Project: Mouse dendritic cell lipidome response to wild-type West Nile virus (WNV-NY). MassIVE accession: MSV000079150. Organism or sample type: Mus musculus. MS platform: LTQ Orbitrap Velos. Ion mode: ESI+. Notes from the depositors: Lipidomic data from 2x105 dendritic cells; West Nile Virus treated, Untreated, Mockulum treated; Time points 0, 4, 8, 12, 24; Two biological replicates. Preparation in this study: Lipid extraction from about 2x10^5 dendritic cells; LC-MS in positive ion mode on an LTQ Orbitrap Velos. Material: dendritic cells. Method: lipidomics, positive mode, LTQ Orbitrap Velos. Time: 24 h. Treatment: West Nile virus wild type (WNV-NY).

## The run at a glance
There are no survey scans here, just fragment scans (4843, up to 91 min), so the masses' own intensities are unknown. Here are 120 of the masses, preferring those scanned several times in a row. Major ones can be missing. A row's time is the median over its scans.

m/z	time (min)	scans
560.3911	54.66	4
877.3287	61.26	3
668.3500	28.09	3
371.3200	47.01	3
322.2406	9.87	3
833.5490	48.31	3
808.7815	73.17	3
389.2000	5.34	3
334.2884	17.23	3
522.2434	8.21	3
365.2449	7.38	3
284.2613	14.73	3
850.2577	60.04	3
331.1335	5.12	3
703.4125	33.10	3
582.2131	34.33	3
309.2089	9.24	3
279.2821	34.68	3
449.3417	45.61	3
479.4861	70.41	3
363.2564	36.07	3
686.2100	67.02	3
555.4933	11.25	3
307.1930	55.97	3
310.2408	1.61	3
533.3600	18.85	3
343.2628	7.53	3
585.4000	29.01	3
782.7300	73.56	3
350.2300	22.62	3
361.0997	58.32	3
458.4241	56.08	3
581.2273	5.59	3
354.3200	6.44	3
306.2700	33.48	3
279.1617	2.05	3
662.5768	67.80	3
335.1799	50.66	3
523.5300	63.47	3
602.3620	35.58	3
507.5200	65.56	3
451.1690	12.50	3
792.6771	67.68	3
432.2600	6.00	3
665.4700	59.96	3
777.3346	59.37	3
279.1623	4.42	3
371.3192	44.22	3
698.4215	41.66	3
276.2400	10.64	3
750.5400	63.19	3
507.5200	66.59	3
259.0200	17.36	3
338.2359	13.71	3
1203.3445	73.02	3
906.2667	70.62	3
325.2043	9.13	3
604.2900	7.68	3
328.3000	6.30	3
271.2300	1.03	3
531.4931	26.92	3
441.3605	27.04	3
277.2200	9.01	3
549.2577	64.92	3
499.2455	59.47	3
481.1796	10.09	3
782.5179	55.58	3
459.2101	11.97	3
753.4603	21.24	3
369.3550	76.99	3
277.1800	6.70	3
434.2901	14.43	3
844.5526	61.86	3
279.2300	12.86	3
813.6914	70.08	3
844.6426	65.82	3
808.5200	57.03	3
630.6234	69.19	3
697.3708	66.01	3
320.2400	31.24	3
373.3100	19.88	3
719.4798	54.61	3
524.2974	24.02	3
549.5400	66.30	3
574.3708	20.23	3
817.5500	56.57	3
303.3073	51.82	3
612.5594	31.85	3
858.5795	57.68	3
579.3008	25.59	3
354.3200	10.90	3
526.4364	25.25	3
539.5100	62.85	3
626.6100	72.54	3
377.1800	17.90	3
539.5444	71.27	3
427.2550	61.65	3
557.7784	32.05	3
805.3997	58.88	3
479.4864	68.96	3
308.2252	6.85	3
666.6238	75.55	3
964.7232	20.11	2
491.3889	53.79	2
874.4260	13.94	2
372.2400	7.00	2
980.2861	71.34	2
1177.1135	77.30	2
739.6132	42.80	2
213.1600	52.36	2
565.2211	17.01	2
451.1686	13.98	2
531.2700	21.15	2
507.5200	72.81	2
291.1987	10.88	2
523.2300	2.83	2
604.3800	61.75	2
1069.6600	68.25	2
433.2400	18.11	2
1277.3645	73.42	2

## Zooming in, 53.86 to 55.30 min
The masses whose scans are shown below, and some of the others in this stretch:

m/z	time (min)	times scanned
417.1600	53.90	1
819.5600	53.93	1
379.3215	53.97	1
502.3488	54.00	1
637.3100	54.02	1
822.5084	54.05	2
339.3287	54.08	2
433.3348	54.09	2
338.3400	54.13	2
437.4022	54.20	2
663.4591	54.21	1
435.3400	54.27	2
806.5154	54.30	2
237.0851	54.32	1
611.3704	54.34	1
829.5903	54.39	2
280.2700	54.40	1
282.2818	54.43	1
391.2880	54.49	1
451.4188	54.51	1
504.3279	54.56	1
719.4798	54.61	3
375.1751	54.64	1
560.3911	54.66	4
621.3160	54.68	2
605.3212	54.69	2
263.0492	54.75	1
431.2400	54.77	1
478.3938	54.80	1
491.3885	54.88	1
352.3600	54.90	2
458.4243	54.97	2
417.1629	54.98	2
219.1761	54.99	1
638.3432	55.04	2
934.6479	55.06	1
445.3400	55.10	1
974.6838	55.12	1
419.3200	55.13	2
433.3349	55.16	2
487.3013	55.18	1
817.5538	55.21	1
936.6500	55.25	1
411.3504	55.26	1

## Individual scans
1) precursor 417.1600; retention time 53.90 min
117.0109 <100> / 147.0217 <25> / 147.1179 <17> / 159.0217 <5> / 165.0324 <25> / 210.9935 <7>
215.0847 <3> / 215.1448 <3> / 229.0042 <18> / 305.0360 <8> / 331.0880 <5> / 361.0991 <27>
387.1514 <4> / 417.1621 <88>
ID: Tentatively CC(C)(C)c1ccc(OP2OCC3(COP(O)OC3)CO2)c(C(C)(C)C)c1 or a related isomer (C19H30O6P2, [M+H]+).
Candidates for C19H30O6P2 [M+H]+, with the chance of each: CC(C)(C)c1ccc(OP2OCC3(COP(O)OC3)CO2)c(C(C)(C)C)c1, p=35%; CC(C)(C)c1cccc(C(C)(C)C)c1OP1OCC2(COP(O)OC2)CO1 (in silico), p=3%; other, p=62%
Annotated peaks: 147.0217 C5H8O3P+; 147.1179 C11H15+; 159.0217 C6H8O3P+; 210.9935 C5H9O5P2+; 229.0042 C5H11O6P2+; 305.0360 C11H15O6P2+; 331.0880 C14H21O5P2+; 361.0991 C15H23O6P2+; 417.1621 precursor

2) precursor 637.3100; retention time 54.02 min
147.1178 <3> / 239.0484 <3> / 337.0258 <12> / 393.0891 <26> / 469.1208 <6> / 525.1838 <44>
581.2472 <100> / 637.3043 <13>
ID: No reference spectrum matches. Tentative formulas, best first: C33H51O8P2+ 0.21. Precursor loses C4H8 to 581.2472.

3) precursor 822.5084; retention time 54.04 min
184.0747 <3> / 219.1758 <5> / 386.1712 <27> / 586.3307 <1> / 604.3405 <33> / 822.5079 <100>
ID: Best ion formula, uncertain: C48H69N3NaO7+. Class: Benzene and substituted derivatives.
Candidates for C48H69N3O7 [M+Na]+, with the chance of each: CC(C)(C)c1cc(Cn2c(=O)n(Cc3cc(C(C)(C)C)c(O)c(C(C)(C)C)c3)c(=O)n(Cc3cc(C(C)(C)C)c(O)c(C(C)(C)CO)c3)c2=O)cc(C(C)(C)C)c1O (in silico), p=6%; CC(C)(C)c1cc(Cn2c(=O)n(Cc3cc(C(C)(C)C)c(O)c(C(C)(C)C)c3)c(=O)n(Cc3cc(C(C)(C)C)c(O)c(C(C)(C)C)c3O)c2=O)cc(C(C)(C)C)c1O (in silico), p=5%; CC(C)(C)c1cc(Cn2c(=O)n(Cc3cc(C(C)(C)C)c(O)c(C(C)(C)C)c3)c(=O)n(C(O)c3cc(C(C)(C)C)c(O)c(C(C)(C)C)c3)c2=O)cc(C(C)(C)C)c1O (in silico), p=4%; other, p=85%
Annotated peaks: 184.0747 C10H11NNaO+; 219.1758 C15H23O+; 386.1712 C18H25N3NaO5+; 604.3405 C33H47N3NaO6+; 822.5079 precursor

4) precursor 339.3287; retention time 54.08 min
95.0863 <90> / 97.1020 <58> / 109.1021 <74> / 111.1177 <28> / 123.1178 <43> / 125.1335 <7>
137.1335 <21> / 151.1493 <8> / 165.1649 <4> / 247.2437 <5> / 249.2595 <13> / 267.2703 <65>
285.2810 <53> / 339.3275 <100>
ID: Composition C22H43O2+; not identified further.
Annotated peaks: 95.0863 C7H11+; 97.1020 C7H13+; 109.1021 C8H13+; 111.1177 C8H15+; 123.1178 C9H15+; 125.1335 C9H17+; 137.1335 C10H17+; 151.1493 C11H19+; 165.1649 C12H21+; 249.2595 C18H33+; 267.2703 C18H35O+; 285.2810 C18H37O2+; 339.3275 precursor

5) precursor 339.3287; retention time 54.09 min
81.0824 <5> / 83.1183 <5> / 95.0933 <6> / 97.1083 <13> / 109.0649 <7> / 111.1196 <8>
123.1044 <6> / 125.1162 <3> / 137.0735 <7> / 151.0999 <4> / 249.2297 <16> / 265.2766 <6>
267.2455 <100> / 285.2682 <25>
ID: Composition C22H43O2+; not identified further. This scan alone may not settle the call. Some main peaks are unassigned, so the spectrum may be mixed.

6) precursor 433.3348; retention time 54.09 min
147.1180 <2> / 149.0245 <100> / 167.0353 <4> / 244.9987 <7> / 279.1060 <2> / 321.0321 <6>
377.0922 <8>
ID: Ion C27H45O4+, likely [M+H]+ of C27H44O4; structure open. This scan alone may not settle the call.
Annotated peaks: 149.0245 C8H5O3+; 167.0353 C8H7O4+

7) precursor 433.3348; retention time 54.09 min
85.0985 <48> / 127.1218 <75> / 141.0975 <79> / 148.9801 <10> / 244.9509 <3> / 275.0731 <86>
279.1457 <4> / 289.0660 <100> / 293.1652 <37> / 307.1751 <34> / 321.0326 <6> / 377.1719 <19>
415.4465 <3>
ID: Best ion formula, uncertain: C27H45O4+. This scan alone may not settle the call. Some main peaks are unassigned, so the spectrum may be mixed.

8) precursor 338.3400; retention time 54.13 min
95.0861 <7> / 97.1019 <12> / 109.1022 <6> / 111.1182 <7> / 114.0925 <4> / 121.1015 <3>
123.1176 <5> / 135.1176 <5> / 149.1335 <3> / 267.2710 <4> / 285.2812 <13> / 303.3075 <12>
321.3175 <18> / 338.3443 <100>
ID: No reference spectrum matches. No confident formula. Fragments with one fitting formula: 135.1176 C10H15+, 123.1176 C9H15+, 121.1015 C9H13+, 114.0925 C6H12NO+, 111.1182 C8H15+, 109.1022 C8H13+, 97.1019 C7H13+, 95.0861 C7H11+.

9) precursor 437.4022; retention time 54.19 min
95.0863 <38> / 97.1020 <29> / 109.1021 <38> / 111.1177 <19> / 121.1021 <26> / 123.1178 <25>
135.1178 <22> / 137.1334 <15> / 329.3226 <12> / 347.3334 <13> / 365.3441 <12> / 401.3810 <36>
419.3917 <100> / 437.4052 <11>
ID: Composition C28H53O3+; not identified further.
Annotated peaks: 95.0863 C7H11+; 97.1020 C7H13+; 109.1021 C8H13+; 111.1177 C8H15+; 121.1021 C9H13+; 123.1178 C9H15+; 135.1178 C10H15+; 137.1334 C10H17+; 347.3334 C24H43O+; 365.3441 C24H45O2+; 401.3810 C28H49O+; 419.3917 C28H51O2+; 437.4052 precursor

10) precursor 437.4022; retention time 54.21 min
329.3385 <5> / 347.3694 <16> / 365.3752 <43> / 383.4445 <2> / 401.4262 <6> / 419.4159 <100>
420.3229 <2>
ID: Composition C28H53O3+; not identified further. This scan alone may not settle the call. Some main peaks are unassigned, so the spectrum may be mixed.

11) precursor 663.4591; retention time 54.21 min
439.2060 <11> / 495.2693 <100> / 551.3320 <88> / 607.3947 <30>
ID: Likely Tris(2,4-di-tert-butylphenyl)phosphate, CC(C)(C)c1ccc(OP(=O)(Oc2ccc(C(C)(C)C)cc2C(C)(C)C)Oc2ccc(C(C)(C)C)cc2C(C)(C)C)c(C(C)(C)C)c1 (C42H63O4P, [M+H]+). Class: Organic phosphoric acids and derivatives.
Candidates for C42H63O4P [M+H]+, with the chance of each: Tris(2,4-di-tert-butylphenyl)phosphate, CC(C)(C)c1ccc(OP(=O)(Oc2ccc(C(C)(C)C)cc2C(C)(C)C)Oc2ccc(C(C)(C)C)cc2C(C)(C)C)c(C(C)(C)C)c1, p=80%; tris(3,5-ditert-butylphenyl) phosphate, CC(C)(C)c1cc(OP(=O)(Oc2cc(C(C)(C)C)cc(C(C)(C)C)c2)Oc2cc(C(C)(C)C)cc(C(C)(C)C)c2)cc(C(C)(C)C)c1, p=4%; other, p=16%
Annotated peaks: 439.2060 C26H32O4P+; 495.2693 C30H40O4P+; 551.3320 C34H48O4P+; 607.3947 C38H56O4P+

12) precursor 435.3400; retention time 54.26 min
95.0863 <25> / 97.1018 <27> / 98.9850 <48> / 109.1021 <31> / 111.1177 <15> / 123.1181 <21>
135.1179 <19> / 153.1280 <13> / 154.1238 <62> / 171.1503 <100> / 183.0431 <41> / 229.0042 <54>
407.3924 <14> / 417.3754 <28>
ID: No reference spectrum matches. No confident formula. Fragments with one fitting formula: 154.1238 C9H16NO+, 135.1179 C10H15+, 123.1181 C9H15+, 111.1177 C8H15+, 109.1021 C8H13+, 97.1018 C7H13+, 95.0863 C7H11+.

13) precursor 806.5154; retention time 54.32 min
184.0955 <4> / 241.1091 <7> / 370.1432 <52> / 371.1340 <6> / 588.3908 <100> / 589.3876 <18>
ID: Ion C48H69N3NaO6+, likely [M+Na]+ of C48H69N3O6; structure open. Class: Benzene and substituted derivatives. This scan alone may not settle the call.
Annotated peaks: 241.1091 C12H17O5+; 588.3908 C41H50NO2+; 589.3876 C45H49+

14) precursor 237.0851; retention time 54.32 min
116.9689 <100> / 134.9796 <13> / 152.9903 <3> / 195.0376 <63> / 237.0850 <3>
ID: Probably not a sample metabolite as such: calcium adduct ion, CaC8H21O3S+.

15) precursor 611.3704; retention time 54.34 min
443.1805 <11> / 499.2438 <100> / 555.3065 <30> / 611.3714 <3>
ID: Best ion formula, uncertain: C40H52O3P+. Class: Benzene and substituted derivatives.
Candidates for C40H51O3P [M+H]+, with the chance of each: CC(C)(C)c1ccc(OP(Oc2ccc(-c3ccccc3)cc2)Oc2ccc(C(C)(C)C)cc2C(C)(C)C)c(C(C)(C)C)c1 (in silico), p=10%; other, p=90%
Annotated peaks: 443.1805 C28H28O3P+; 499.2438 C32H36O3P+; 555.3065 C36H44O3P+; 611.3714 precursor

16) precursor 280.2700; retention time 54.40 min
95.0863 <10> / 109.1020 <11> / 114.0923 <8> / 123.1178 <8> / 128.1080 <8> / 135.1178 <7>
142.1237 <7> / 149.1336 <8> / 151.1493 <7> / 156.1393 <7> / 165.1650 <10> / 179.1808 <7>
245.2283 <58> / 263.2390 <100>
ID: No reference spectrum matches. No confident formula.

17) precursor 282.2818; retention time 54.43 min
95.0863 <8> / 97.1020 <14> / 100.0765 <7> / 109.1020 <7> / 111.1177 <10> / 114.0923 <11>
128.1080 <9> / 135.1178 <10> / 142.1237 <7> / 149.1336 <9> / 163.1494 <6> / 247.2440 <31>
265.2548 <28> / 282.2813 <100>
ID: Tentatively the lipid FA 18:1 amide (C18H35NO, [M+H]+).
Annotated peaks: 95.0863 C7H11+; 97.1020 C7H13+; 100.0765 C5H10NO+; 109.1020 C8H13+; 111.1177 C8H15+; 114.0923 C6H12NO+; 128.1080 C7H14NO+; 135.1178 C10H15+; 142.1237 C8H16NO+; 149.1336 C11H17+; 247.2440 C18H31+; 265.2548 C18H33O+; 282.2813 precursor

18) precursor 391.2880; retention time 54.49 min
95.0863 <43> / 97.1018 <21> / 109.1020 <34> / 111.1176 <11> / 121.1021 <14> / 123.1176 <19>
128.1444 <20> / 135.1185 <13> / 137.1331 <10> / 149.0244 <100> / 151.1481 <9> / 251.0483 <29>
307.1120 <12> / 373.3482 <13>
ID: Composition C24H39O4+; not identified further.
Annotated peaks: 95.0863 C7H11+; 97.1018 C7H13+; 109.1020 C8H13+; 111.1176 C8H15+; 121.1021 C9H13+; 123.1176 C9H15+; 135.1185 C10H15+; 137.1331 C10H17+; 149.0244 C8H5O3+

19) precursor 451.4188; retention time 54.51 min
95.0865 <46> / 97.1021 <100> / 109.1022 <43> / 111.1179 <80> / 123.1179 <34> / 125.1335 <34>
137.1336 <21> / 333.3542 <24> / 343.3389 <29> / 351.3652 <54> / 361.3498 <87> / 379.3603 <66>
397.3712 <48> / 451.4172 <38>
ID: Composition C29H55O3+; not identified further.
Annotated peaks: 95.0865 C7H11+; 97.1021 C7H13+; 109.1022 C8H13+; 111.1179 C8H15+; 123.1179 C9H15+; 125.1335 C9H17+; 137.1336 C10H17+; 333.3542 C24H45+; 351.3652 C24H47O+; 361.3498 C25H45O+; 379.3603 C25H47O2+; 397.3712 C25H49O3+; 451.4172 precursor

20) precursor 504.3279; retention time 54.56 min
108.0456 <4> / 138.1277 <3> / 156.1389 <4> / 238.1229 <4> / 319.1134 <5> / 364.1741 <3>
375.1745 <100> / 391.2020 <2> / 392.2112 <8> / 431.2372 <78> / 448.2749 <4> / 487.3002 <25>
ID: Best ion formula, uncertain: C29H47NO4P+.
Candidates for C29H43O4P [M+NH4]+, with the chance of each: CC(C)(C)c1cc2c(c(C(C)(C)C)c1)OP(=O)(O)Oc1c(cc(C(C)(C)C)cc1C(C)(C)C)C2, p=47%; other, p=53%
Annotated peaks: 238.1229 C9H21NO4P+; 375.1745 C21H28O4P+; 431.2372 C25H36O4P+; 487.3002 C29H44O4P+

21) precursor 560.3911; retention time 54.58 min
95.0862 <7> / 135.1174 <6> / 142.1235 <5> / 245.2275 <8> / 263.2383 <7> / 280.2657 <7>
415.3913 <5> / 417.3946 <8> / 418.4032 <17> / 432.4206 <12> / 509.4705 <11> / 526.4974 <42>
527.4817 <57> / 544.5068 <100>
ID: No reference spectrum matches. No confident formula. Fragments with one fitting formula: 135.1174 C10H15+, 95.0862 C7H11+.

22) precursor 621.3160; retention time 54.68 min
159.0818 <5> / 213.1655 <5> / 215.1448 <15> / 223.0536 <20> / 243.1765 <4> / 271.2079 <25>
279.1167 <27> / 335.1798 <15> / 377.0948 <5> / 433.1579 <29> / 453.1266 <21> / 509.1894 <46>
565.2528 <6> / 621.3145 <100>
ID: Ion C33H51O7P2+, likely [M+H]+ of C33H50O7P2; structure open. Class: Benzene and substituted derivatives.
Annotated peaks: 159.0818 C11H11O+; 213.1655 C16H21+; 215.1448 C15H19O+; 223.0536 C11H12O3P+; 243.1765 C17H23O+; 271.2079 C19H27O+; 279.1167 C15H20O3P+; 335.1798 C19H28O3P+; 377.0948 C15H23O7P2+; 433.1579 C19H31O7P2+; 453.1266 C21H27O7P2+; 509.1894 C25H35O7P2+; 565.2528 C29H43O7P2+; 621.3145 precursor

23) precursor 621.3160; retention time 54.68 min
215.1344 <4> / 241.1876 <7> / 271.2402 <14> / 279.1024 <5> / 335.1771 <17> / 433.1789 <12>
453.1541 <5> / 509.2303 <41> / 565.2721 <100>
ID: Composition C33H51O7P2+; not identified further. This scan alone may not settle the call. Some main peaks are unassigned, so the spectrum may be mixed.

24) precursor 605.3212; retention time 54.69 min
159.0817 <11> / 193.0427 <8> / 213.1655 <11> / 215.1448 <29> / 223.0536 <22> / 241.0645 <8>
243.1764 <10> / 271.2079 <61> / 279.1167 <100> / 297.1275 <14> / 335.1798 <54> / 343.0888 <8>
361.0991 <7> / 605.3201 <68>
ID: C33H50O6P2, seen as [M+H]+. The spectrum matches Bis (2,4-di-tert-butylphenyl) pentaerythritol diphosphite, CC(C)(C)c1ccc(OP2OCC3(CO2)COP(Oc2ccc(C(C)(C)C)cc2C(C)(C)C)OC3)c(C(C)(C)C)c1 (MSI level 2). No standard was run, so an isomer is possible.
Annotated peaks: 159.0817 C11H11O+; 213.1655 C16H21+; 215.1448 C15H19O+; 223.0536 C11H12O3P+; 243.1764 C17H23O+; 271.2079 C19H27O+; 279.1167 C15H20O3P+; 335.1798 C19H28O3P+; 605.3201 precursor

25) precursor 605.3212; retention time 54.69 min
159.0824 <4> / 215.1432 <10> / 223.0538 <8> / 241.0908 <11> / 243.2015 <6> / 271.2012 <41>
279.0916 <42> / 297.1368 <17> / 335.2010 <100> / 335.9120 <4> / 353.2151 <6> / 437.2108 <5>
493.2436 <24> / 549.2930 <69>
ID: Composition C33H51O6P2+; not identified further. This scan alone may not settle the call.

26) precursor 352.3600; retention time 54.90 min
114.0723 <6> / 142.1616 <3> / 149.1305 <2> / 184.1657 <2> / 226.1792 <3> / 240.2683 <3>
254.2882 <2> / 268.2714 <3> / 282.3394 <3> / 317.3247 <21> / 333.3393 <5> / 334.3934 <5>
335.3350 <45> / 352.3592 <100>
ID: Best ion formula, uncertain: C23H46NO+.
Annotated peaks: 335.3350 C23H43O+; 352.3592 precursor

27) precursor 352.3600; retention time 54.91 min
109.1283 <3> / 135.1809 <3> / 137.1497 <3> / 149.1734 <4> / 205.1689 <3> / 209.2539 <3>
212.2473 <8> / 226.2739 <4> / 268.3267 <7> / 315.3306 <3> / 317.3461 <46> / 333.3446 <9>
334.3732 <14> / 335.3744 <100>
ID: Best ion formula, uncertain: C23H46NO+. This scan alone may not settle the call.

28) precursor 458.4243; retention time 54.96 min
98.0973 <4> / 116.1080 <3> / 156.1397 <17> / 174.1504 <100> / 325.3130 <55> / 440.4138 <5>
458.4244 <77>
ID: Ion C27H56NO4+, likely [M+H]+ of C27H55NO4; structure open. Class: Fatty Acyls.
Candidates for C27H55NO4 [M+H]+, with the chance of each: CCCCCCCCCCCCCCCCCC(=O)OC(C)CN(CC(C)O)CC(C)O (in silico), p=10%; other, p=90%
Annotated peaks: 156.1397 C9H18NO+; 174.1504 C9H20NO2+; 325.3130 C21H41O2+; 440.4138 C27H54NO3+; 458.4244 precursor

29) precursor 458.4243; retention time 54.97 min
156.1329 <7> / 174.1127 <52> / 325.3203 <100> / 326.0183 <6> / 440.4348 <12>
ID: Best ion formula, uncertain: C27H56NO4+. This scan alone may not settle the call.

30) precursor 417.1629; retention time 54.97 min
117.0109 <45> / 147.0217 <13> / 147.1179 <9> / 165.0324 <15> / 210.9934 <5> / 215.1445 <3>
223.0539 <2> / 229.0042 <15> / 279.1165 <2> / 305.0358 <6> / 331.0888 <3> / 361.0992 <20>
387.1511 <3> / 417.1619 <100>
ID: Tentatively CC(C)(C)c1ccc(OP2OCC3(COP(O)OC3)CO2)c(C(C)(C)C)c1 or a related isomer (C19H30O6P2, [M+H]+).
Candidates for C19H30O6P2 [M+H]+, with the chance of each: CC(C)(C)c1ccc(OP2OCC3(COP(O)OC3)CO2)c(C(C)(C)C)c1, p=35%; CC(C)(C)c1cccc(C(C)(C)C)c1OP1OCC2(COP(O)OC2)CO1 (in silico), p=3%; other, p=62%
Annotated peaks: 147.0217 C5H8O3P+; 147.1179 C11H15+; 210.9934 C5H9O5P2+; 215.1445 C15H19O+; 223.0539 C11H12O3P+; 229.0042 C5H11O6P2+; 279.1165 C15H20O3P+; 305.0358 C11H15O6P2+; 331.0888 C14H21O5P2+; 361.0992 C15H23O6P2+; 387.1511 C18H29O5P2+; 417.1619 precursor

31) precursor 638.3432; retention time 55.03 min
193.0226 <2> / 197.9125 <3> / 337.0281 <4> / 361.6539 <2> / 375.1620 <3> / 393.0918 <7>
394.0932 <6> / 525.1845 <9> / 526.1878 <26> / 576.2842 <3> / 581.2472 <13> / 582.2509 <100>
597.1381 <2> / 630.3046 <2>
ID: Best ion formula, uncertain: C33H54NO7P2+. This ion alone may not settle the call. Some main peaks are unassigned, so the spectrum may be mixed.

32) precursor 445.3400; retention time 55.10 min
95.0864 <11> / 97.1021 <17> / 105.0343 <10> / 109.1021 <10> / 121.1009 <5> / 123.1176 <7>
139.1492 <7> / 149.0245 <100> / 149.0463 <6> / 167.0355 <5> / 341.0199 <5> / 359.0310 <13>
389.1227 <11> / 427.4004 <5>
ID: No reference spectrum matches. No confident formula. Fragments with one fitting formula: 139.1492 C10H19+, 123.1176 C9H15+, 109.1021 C8H13+, 97.1021 C7H13+, 95.0864 C7H11+.

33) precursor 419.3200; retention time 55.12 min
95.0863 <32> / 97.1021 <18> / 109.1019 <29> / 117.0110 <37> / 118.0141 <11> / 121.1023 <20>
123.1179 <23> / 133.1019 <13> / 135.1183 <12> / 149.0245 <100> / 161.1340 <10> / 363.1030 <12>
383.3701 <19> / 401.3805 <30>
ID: Best ion formula, uncertain: C26H43O4+.
Annotated peaks: 95.0863 C7H11+; 97.1021 C7H13+; 109.1019 C8H13+; 121.1023 C9H13+; 123.1179 C9H15+; 133.1019 C10H13+; 135.1183 C10H15+; 149.0245 C8H5O3+; 161.1340 C12H17+

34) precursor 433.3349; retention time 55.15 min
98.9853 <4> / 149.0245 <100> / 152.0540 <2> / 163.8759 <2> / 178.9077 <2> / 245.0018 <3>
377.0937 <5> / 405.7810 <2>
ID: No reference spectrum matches. Tentative formulas, best first: C27H45O4+ 0.54. Top candidate: [M+H]+ of C27H44O4.

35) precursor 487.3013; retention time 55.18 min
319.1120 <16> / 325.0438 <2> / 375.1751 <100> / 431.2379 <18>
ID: Ion C29H44O4P+, likely [M+H]+ of C29H43O4P; structure open. Class: Organic phosphoric acids and derivatives.
Candidates for C29H43O4P [M+H]+, with the chance of each: CC(C)(C)c1cc2c(c(C(C)(C)C)c1)OP(=O)(O)Oc1c(cc(C(C)(C)C)cc1C(C)(C)C)C2, p=32%; CC(C)(C)c1ccc2c(C(C)(C)C)c1Cc1c(C(C)(C)C)ccc(c1C(C)(C)C)OP(=O)(O)O2, p=4%; COP1(=O)Oc2c(cc(C(C)(C)C)cc2C(C)(C)C)-c2cc(C(C)(C)C)cc(C(C)(C)C)c2O1, p=4%; CC(C)(C)c1cc2c(c(C(C)(C)C)c1)Cc1c(cc(C(C)(C)C)cc1C(C)(C)C)OP(=O)(O)O2, p=4%; other, p=56%
Annotated peaks: 319.1120 C17H20O4P+; 375.1751 C21H28O4P+; 431.2379 C25H36O4P+

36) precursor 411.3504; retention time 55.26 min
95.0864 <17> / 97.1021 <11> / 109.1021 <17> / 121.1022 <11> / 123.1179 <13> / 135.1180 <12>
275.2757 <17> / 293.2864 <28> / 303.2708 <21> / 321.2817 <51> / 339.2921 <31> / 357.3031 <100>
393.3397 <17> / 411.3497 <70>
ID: Best ion formula, uncertain: C25H47O4+.
Annotated peaks: 95.0864 C7H11+; 97.1021 C7H13+; 109.1021 C8H13+; 121.1022 C9H13+; 123.1179 C9H15+; 135.1180 C10H15+; 275.2757 C20H35+; 293.2864 C20H37O+; 321.2817 C21H37O2+; 339.2921 C21H39O3+; 357.3031 C21H41O4+; 393.3397 C25H45O3+; 411.3497 precursor

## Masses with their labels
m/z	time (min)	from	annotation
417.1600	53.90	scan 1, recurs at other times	tentatively CC(C)(C)c1ccc(OP2OCC3(COP(O)OC3)CO2)c(C(C)(C)C)c1 or an isomer, C19H30O6P2 [M+H]+, usually a lab contaminant (perhaps background, or a peak's tail)
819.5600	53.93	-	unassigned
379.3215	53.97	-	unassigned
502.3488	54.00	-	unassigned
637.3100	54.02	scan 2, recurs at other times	unassigned (perhaps background, or a peak's tail)
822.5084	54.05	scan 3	tentatively C48H69N3NaO7+
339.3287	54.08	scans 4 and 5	C22H43O2+
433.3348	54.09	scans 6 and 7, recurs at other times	probably C27H44O4 [M+H]+ (perhaps background, or a peak's tail)
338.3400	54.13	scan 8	unassigned
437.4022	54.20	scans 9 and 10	C28H53O3+
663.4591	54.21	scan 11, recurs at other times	likely Tris(2,4-di-tert-butylphenyl)phosphate, C42H63O4P [M+H]+, usually a lab contaminant (perhaps background, or a peak's tail)
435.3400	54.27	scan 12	unassigned
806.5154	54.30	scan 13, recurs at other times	probably C48H69N3O6 [M+Na]+ (perhaps background, or a peak's tail)
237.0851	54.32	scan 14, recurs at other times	probably a calcium adduct ion (perhaps background, or a peak's tail)
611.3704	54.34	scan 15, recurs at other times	tentatively C40H52O3P+ (perhaps background, or a peak's tail)
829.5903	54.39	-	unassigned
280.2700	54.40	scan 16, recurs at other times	unassigned (perhaps background, or a peak's tail)
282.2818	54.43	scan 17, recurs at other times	tentatively FA 18:1 amide, C18H35NO [M+H]+, usually a lab contaminant (perhaps background, or a peak's tail)
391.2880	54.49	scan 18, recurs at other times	C24H39O4+ (perhaps background, or a peak's tail)
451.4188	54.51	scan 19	C29H55O3+
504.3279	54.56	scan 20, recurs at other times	tentatively C29H47NO4P+ (perhaps background, or a peak's tail)
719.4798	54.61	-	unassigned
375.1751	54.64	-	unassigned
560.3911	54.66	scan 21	unassigned
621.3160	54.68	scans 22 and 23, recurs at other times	probably C33H50O7P2 [M+H]+ (perhaps background, or a peak's tail)
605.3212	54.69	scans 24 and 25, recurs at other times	putatively Bis (2,4-di-tert-butylphenyl) pentaerythritol diphosphite, C33H50O6P2 [M+H]+, usually a lab contaminant (perhaps background, or a peak's tail)
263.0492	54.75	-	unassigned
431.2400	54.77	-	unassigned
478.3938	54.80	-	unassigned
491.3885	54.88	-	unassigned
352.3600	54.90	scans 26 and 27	tentatively C23H46NO+
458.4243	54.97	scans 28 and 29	probably C27H55NO4 [M+H]+
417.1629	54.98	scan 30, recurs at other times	tentatively CC(C)(C)c1ccc(OP2OCC3(COP(O)OC3)CO2)c(C(C)(C)C)c1 or an isomer, C19H30O6P2 [M+H]+, usually a lab contaminant (perhaps background, or a peak's tail)
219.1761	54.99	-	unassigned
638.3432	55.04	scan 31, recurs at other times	tentatively C33H54NO7P2+ (the spectrum may be mixed) (perhaps background, or a peak's tail)
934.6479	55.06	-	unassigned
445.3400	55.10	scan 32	unassigned
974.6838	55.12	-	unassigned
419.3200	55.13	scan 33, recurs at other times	tentatively C26H43O4+ (perhaps background, or a peak's tail)
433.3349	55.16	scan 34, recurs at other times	unassigned (perhaps background, or a peak's tail)
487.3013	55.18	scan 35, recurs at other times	probably C29H43O4P [M+H]+ (perhaps background, or a peak's tail)
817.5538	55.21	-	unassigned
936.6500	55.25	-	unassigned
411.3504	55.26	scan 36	tentatively C25H47O4+